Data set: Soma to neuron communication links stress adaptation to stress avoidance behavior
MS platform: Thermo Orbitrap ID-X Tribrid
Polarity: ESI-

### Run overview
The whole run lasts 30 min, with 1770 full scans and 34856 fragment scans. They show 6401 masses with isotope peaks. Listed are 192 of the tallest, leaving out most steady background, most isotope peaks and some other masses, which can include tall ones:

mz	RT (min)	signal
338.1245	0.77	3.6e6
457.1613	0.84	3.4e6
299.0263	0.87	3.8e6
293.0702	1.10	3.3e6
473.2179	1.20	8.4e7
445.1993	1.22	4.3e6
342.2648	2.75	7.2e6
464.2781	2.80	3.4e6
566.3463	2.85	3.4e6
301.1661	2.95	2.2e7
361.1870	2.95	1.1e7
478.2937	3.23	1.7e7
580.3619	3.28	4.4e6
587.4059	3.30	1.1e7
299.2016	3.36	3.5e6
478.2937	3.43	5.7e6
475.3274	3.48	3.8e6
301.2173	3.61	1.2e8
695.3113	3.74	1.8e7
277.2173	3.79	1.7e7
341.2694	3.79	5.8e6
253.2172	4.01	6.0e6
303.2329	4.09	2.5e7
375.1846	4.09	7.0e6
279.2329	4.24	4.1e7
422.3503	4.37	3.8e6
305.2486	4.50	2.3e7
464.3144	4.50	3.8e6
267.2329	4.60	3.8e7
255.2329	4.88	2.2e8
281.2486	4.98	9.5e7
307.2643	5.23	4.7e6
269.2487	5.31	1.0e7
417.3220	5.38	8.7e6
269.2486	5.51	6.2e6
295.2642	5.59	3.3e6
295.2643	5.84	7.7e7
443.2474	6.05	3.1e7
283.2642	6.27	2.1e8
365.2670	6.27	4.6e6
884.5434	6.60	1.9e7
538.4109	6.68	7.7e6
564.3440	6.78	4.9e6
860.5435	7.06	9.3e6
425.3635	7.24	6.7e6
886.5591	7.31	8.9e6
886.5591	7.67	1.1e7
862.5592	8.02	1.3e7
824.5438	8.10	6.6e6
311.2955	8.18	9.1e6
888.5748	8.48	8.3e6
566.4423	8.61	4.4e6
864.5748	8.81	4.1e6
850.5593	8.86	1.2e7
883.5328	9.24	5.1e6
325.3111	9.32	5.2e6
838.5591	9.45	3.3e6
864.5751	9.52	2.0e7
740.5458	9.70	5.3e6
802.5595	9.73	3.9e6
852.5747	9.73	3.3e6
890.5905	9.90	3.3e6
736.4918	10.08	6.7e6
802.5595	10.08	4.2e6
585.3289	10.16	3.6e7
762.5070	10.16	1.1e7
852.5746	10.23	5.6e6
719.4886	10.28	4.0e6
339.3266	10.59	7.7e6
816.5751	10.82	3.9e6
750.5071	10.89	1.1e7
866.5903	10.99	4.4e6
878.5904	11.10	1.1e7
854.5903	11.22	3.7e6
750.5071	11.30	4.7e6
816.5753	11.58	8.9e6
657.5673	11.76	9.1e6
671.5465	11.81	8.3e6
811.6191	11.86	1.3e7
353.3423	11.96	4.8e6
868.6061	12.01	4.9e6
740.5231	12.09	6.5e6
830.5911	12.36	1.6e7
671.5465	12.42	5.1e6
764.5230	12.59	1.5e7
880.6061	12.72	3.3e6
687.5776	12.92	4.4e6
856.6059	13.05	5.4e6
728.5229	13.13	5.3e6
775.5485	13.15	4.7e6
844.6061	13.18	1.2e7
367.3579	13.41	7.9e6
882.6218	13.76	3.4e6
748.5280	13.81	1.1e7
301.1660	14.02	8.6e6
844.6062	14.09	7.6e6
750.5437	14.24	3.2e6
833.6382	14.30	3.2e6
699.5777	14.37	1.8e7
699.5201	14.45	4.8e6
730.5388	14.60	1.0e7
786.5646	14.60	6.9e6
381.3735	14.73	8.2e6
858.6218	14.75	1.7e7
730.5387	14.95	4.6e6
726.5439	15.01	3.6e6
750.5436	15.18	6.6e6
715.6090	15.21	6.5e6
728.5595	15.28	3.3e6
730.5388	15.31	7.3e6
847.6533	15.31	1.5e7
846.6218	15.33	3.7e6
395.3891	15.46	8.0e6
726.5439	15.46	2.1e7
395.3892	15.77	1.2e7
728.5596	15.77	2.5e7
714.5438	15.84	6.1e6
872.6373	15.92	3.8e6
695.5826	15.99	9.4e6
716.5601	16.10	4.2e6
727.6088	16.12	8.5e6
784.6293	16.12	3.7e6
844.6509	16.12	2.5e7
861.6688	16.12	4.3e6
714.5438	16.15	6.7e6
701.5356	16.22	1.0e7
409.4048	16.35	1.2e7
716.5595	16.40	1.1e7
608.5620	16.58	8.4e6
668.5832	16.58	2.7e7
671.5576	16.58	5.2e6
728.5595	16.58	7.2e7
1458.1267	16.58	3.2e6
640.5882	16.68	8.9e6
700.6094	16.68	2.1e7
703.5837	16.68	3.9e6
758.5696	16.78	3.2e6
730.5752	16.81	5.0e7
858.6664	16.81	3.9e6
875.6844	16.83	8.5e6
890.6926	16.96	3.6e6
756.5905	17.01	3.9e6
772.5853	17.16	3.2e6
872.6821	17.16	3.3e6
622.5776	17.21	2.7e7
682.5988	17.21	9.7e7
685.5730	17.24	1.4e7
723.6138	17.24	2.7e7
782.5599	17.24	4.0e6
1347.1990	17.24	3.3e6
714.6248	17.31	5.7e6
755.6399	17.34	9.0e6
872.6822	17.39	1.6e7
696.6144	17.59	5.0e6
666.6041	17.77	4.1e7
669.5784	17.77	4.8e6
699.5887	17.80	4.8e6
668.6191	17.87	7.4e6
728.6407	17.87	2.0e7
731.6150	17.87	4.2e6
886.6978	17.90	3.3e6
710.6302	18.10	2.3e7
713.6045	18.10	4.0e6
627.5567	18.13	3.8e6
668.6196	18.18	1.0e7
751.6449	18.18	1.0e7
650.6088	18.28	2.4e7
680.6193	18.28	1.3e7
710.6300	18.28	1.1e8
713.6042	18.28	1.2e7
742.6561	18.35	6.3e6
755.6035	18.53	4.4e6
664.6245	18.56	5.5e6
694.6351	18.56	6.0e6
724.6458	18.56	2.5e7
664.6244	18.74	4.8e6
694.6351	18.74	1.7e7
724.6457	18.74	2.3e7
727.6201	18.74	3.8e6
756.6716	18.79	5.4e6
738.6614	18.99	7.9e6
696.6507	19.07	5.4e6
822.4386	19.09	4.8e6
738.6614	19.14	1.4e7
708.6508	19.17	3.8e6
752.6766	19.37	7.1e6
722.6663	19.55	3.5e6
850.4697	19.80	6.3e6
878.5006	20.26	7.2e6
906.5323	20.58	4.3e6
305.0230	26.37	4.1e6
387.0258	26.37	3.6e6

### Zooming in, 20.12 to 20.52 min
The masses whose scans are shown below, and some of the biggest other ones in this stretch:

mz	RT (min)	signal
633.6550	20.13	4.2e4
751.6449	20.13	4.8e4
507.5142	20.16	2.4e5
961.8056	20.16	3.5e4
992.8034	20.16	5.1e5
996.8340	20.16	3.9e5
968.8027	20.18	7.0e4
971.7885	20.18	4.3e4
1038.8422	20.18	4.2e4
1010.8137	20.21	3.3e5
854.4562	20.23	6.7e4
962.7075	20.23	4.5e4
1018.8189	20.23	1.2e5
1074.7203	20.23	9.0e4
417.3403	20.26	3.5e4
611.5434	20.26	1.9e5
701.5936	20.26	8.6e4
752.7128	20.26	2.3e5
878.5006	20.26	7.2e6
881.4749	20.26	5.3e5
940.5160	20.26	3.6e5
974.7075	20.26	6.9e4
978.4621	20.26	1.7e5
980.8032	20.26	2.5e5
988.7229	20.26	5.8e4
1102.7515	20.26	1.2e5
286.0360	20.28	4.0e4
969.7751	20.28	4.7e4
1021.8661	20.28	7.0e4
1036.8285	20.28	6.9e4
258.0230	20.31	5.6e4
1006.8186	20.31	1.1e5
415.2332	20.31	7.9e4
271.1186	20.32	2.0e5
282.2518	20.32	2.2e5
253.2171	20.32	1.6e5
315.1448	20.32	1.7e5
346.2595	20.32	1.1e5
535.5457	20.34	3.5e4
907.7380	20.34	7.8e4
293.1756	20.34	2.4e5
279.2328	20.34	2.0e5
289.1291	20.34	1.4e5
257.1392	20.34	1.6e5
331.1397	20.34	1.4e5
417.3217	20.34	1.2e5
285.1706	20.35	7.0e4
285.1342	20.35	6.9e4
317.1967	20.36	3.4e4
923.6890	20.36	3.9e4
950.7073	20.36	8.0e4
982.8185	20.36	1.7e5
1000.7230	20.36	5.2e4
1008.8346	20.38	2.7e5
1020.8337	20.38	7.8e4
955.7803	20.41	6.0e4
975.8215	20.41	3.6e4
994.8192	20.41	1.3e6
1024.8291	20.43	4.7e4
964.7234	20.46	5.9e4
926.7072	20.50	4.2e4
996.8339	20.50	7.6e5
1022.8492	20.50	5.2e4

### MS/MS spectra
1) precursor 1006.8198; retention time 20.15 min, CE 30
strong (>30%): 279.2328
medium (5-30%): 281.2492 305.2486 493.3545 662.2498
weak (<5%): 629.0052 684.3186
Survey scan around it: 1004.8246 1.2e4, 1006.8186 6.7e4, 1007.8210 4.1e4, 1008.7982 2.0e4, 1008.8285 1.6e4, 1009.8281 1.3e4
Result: Ion formula probably C60H113NO8P-. Confidence 0.66.
Assigned peaks:
279.2328 = C18H31O2-
281.2492 = C18H33O2-
305.2486 = C20H33O2-

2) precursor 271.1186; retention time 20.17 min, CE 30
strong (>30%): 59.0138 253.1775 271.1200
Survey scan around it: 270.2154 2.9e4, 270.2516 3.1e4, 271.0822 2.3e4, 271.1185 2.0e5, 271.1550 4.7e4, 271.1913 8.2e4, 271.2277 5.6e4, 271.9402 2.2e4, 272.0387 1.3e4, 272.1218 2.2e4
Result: Composition C13H19O6-; not identified further. This scan alone may not settle the call. Confidence 0.95. The spectrum may be mixed.
Assigned peaks:
59.0138 = C2H3O2-
271.1200 = precursor

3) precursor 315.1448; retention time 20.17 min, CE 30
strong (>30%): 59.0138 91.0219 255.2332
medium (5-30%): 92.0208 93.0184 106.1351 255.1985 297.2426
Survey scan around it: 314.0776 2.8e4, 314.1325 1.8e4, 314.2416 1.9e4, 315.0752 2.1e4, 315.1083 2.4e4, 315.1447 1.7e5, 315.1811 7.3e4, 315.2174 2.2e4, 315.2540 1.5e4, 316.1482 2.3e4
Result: Composition C15H23O7-; not identified further. This scan alone may not settle the call. Much of the strong signal is not assigned to this ion.

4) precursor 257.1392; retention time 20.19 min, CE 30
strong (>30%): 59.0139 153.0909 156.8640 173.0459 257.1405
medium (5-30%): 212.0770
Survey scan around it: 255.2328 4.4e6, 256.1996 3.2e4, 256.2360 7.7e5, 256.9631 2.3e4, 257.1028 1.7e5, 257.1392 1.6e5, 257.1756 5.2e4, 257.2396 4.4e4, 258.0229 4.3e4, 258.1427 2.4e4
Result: Composition C13H21O5-; not identified further. This scan alone may not settle the call. The spectrum may be mixed.

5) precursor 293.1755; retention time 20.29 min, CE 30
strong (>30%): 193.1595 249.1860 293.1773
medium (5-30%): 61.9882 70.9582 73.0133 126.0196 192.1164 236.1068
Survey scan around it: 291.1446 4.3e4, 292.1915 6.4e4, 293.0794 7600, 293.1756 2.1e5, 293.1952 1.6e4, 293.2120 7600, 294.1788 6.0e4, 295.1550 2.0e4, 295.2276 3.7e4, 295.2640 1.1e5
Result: Composition C17H25O4-; not identified further. Confidence 0.99.
Assigned peaks:
192.1164 = C12H16O2-•
193.1595 = C13H21O-
249.1860 = C16H25O2- (loss of CO2)
293.1773 = precursor

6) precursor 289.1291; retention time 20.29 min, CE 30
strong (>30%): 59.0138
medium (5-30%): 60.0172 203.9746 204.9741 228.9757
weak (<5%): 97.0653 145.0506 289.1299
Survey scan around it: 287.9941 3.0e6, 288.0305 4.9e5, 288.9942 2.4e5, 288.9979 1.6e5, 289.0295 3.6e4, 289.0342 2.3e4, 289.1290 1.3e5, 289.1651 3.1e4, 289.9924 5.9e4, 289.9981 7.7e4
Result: Composition C13H21O7-; not identified further. This ion alone may not settle the call. Confidence 0.95.
Assigned peaks:
59.0138 = C2H3O2-
97.0653 = C6H9O-
289.1299 = precursor

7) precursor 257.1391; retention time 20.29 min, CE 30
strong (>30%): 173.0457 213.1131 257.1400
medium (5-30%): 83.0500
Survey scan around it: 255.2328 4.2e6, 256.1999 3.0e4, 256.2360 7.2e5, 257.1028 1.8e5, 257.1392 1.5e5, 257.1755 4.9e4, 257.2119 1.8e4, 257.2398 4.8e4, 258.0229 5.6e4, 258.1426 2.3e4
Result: Composition C13H21O5-; not identified further. Confidence 0.96.
Assigned peaks:
83.0500 = C5H7O-
173.0457 = C7H9O5- (loss of C6H12)
213.1131 = C11H17O4- (loss of C2H4O)
257.1400 = precursor

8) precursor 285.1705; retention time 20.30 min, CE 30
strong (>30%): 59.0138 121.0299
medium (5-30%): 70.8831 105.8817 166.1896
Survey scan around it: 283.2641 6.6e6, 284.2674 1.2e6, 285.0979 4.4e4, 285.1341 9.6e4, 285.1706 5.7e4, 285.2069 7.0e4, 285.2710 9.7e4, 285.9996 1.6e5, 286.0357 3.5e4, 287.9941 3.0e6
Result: Composition C15H25O5-; not identified further. Confidence 0.98.
Assigned peaks:
59.0138 = C2H3O2-
121.0299 = C7H5O2-

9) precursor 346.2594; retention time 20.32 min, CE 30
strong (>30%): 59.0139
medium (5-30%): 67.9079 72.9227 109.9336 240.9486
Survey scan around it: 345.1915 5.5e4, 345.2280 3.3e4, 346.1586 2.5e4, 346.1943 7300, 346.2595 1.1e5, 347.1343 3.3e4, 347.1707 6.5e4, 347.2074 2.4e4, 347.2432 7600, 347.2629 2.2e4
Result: Composition C18H36NO5-; not identified further. Confidence 0.93.
Assigned peaks:
59.0139 = C2H3O2-

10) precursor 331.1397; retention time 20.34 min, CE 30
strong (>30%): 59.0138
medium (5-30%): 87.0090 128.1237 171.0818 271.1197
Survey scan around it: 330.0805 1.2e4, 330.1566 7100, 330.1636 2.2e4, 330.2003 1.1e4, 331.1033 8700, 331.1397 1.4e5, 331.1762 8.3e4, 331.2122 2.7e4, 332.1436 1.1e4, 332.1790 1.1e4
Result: Composition C15H23O8-; not identified further. Confidence 0.99.
Assigned peaks:
59.0138 = C2H3O2-
87.0090 = C3H3O3-
171.0818 = C12H11O-
271.1197 = C13H19O6- (loss of C2H4O2)

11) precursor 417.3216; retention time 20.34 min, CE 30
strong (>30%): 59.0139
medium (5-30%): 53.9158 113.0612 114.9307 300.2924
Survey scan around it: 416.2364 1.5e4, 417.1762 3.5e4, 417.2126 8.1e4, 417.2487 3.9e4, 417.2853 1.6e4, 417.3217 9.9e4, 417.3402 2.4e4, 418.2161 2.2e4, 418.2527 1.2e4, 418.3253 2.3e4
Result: Composition C23H45O6-; not identified further. Confidence 0.96.
Assigned peaks:
59.0139 = C2H3O2-
113.0612 = C6H9O2-

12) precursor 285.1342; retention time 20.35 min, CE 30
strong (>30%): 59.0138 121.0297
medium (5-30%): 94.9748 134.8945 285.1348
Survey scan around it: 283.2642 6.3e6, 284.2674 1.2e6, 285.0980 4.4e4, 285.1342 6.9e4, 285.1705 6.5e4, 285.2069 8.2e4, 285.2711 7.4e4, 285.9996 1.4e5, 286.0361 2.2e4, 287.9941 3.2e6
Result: Composition C14H21O6-; not identified further. Confidence 0.92.
Assigned peaks:
59.0138 = C2H3O2-
121.0297 = C7H5O2-
285.1348 = precursor

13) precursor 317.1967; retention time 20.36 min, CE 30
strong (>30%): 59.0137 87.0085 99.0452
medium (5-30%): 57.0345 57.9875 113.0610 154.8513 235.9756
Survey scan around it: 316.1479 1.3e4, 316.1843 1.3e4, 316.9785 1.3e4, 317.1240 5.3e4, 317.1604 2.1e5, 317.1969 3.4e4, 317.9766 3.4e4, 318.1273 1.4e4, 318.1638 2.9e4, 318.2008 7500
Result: Composition C16H29O6-; not identified further. Confidence 0.98.
Assigned peaks:
57.0345 = C3H5O-
59.0137 = C2H3O2-
87.0085 = C3H3O3-
99.0452 = C5H7O2-
113.0610 = C6H9O2-

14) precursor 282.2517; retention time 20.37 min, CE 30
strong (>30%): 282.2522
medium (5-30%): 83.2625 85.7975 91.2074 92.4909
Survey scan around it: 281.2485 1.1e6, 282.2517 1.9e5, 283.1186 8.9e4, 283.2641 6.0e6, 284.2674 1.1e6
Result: Ion formula probably C18H33O2-. The selected precursor is its M+1 isotope peak.

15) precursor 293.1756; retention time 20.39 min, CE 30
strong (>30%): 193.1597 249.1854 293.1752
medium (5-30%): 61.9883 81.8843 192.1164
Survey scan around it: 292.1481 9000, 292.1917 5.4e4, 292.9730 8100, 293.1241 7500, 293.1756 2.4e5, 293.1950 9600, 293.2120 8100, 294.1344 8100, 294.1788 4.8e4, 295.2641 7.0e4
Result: Composition C17H25O4-; not identified further. Confidence 0.99.
Assigned peaks:
192.1164 = C12H16O2-•
193.1597 = C13H21O-
249.1854 = C16H25O2- (loss of CO2)
293.1752 = precursor

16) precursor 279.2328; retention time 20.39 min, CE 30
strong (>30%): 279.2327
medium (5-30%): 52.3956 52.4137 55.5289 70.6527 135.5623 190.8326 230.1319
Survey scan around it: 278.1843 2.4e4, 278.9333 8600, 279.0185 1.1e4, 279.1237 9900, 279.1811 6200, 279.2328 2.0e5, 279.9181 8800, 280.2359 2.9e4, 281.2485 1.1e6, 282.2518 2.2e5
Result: Ion formula probably C18H31O2-. This scan alone may not settle the call.

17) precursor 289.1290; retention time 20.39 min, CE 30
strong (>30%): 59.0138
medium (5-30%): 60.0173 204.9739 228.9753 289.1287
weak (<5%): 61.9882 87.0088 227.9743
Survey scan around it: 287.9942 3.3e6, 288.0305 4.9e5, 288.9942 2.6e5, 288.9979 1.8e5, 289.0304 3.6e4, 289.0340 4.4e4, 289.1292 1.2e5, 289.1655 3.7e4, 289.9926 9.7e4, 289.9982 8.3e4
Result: Composition C13H21O7-; not identified further. This ion alone may not settle the call. Confidence 0.96.
Assigned peaks:
59.0138 = C2H3O2-
289.1287 = precursor

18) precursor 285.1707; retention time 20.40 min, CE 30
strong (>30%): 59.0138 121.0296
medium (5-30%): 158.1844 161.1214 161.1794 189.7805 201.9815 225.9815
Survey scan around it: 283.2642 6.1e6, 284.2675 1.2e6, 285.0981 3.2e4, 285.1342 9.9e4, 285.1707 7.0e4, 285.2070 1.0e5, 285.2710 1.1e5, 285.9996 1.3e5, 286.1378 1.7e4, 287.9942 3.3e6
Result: Ion formula probably C15H25O5-. This scan alone may not settle the call. Confidence 0.86. The spectrum may be mixed.
Assigned peaks:
59.0138 = C2H3O2-
121.0296 = C7H5O2-

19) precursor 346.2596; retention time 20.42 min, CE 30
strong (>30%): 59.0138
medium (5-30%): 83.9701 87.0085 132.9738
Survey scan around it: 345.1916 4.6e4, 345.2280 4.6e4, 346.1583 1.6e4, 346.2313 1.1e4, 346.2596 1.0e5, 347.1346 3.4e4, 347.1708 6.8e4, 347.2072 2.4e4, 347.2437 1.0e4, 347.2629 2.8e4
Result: Composition C18H36NO5-; not identified further. Confidence 0.97.
Assigned peaks:
59.0138 = C2H3O2-
87.0085 = C3H3O3-

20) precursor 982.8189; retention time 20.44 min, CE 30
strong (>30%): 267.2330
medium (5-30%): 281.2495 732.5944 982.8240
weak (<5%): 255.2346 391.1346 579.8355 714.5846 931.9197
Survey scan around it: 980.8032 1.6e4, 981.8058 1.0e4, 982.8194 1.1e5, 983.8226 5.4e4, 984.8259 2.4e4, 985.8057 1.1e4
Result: Ion formula probably C58H113NO8P-. Confidence 0.66.
Assigned peaks:
267.2330 = C17H31O2-
281.2495 = C18H33O2-
982.8240 = precursor

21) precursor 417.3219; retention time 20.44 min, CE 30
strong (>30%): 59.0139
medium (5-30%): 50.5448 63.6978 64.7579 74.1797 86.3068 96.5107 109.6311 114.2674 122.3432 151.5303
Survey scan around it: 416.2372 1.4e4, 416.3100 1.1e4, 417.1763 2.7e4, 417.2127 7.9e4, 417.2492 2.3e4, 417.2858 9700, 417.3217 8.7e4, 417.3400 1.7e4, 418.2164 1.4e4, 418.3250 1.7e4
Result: Composition C23H45O6-; not identified further. This scan alone may not settle the call. Confidence 0.95. The spectrum may be mixed.
Assigned peaks:
59.0139 = C2H3O2-

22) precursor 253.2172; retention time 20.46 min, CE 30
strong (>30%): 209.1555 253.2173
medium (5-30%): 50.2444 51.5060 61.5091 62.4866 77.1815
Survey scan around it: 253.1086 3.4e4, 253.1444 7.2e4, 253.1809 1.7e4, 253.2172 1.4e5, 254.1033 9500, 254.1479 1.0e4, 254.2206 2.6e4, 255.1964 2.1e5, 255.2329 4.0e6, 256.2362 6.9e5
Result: Composition C16H29O2-; not identified further. This scan alone may not settle the call.

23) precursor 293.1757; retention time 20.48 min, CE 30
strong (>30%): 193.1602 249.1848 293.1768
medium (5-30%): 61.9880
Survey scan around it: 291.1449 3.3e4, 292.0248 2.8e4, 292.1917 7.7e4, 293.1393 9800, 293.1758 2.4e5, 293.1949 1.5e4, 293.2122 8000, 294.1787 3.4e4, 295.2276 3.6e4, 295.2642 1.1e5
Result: Composition C17H25O4-; not identified further. Confidence 0.99.
Assigned peaks:
193.1602 = C13H21O-
293.1768 = precursor

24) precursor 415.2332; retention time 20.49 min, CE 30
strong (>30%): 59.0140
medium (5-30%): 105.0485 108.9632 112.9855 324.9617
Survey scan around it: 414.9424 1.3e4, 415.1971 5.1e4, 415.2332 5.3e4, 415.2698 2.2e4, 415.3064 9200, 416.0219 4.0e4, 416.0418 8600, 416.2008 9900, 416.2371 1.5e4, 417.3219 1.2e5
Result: Ion formula probably C21H35O8-. Much of the strong signal is not assigned to this ion. The spectrum may be mixed.

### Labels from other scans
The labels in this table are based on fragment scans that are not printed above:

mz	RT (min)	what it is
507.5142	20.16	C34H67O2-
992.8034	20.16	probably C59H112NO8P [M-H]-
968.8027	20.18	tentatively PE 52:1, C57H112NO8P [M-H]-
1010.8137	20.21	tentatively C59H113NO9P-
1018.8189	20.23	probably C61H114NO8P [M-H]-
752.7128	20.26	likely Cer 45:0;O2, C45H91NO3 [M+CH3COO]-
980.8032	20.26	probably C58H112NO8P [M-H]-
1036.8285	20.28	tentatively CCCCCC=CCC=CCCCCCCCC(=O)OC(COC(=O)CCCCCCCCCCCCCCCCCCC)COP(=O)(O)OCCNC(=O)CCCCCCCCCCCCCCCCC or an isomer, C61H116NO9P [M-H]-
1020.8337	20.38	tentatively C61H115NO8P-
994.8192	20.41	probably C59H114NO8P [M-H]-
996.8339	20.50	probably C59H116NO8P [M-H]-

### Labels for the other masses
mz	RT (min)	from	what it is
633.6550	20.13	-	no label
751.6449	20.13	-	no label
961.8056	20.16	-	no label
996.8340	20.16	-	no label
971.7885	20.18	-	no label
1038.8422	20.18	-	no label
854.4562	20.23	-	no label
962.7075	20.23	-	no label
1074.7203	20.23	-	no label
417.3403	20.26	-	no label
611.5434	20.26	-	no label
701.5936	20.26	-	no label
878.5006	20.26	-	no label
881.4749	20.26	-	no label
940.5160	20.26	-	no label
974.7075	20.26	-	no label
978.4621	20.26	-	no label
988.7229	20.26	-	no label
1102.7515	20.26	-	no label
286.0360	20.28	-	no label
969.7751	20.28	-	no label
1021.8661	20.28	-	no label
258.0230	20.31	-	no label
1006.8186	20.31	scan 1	tentatively C60H113NO8P-
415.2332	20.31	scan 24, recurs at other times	tentatively C21H35O8- (the spectrum may be mixed) (perhaps background, or a peak's tail)
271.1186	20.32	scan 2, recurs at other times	probably C13H19O6- (the spectrum may be mixed) (perhaps background, or a peak's tail)
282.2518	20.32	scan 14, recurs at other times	perhaps an isotope peak of C18H33O2- (perhaps background, or a peak's tail)
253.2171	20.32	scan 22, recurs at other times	probably C16H29O2- (perhaps background, or a peak's tail)
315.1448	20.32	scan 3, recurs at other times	probably C15H23O7- (the spectrum may be mixed) (perhaps background, or a peak's tail)
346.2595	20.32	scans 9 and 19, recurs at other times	C18H36NO5- (perhaps background, or a peak's tail)
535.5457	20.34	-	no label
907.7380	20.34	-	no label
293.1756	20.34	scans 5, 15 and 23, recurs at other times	C17H25O4- (perhaps background, or a peak's tail)
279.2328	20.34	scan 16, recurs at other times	tentatively C18H31O2- (perhaps background, or a peak's tail)
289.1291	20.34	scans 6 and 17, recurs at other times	probably C13H21O7- (perhaps background, or a peak's tail)
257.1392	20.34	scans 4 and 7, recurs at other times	probably C13H21O5- (the spectrum may be mixed) (perhaps background, or a peak's tail)
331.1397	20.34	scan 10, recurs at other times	C15H23O8- (perhaps background, or a peak's tail)
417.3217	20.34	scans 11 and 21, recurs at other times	C23H45O6- (perhaps background, or a peak's tail)
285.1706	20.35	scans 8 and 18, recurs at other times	C15H25O5- (perhaps background, or a peak's tail)
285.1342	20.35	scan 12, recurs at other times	C14H21O6- (perhaps background, or a peak's tail)
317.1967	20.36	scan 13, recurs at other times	C16H29O6- (perhaps background, or a peak's tail)
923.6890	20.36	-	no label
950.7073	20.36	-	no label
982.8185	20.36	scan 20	tentatively C58H113NO8P-
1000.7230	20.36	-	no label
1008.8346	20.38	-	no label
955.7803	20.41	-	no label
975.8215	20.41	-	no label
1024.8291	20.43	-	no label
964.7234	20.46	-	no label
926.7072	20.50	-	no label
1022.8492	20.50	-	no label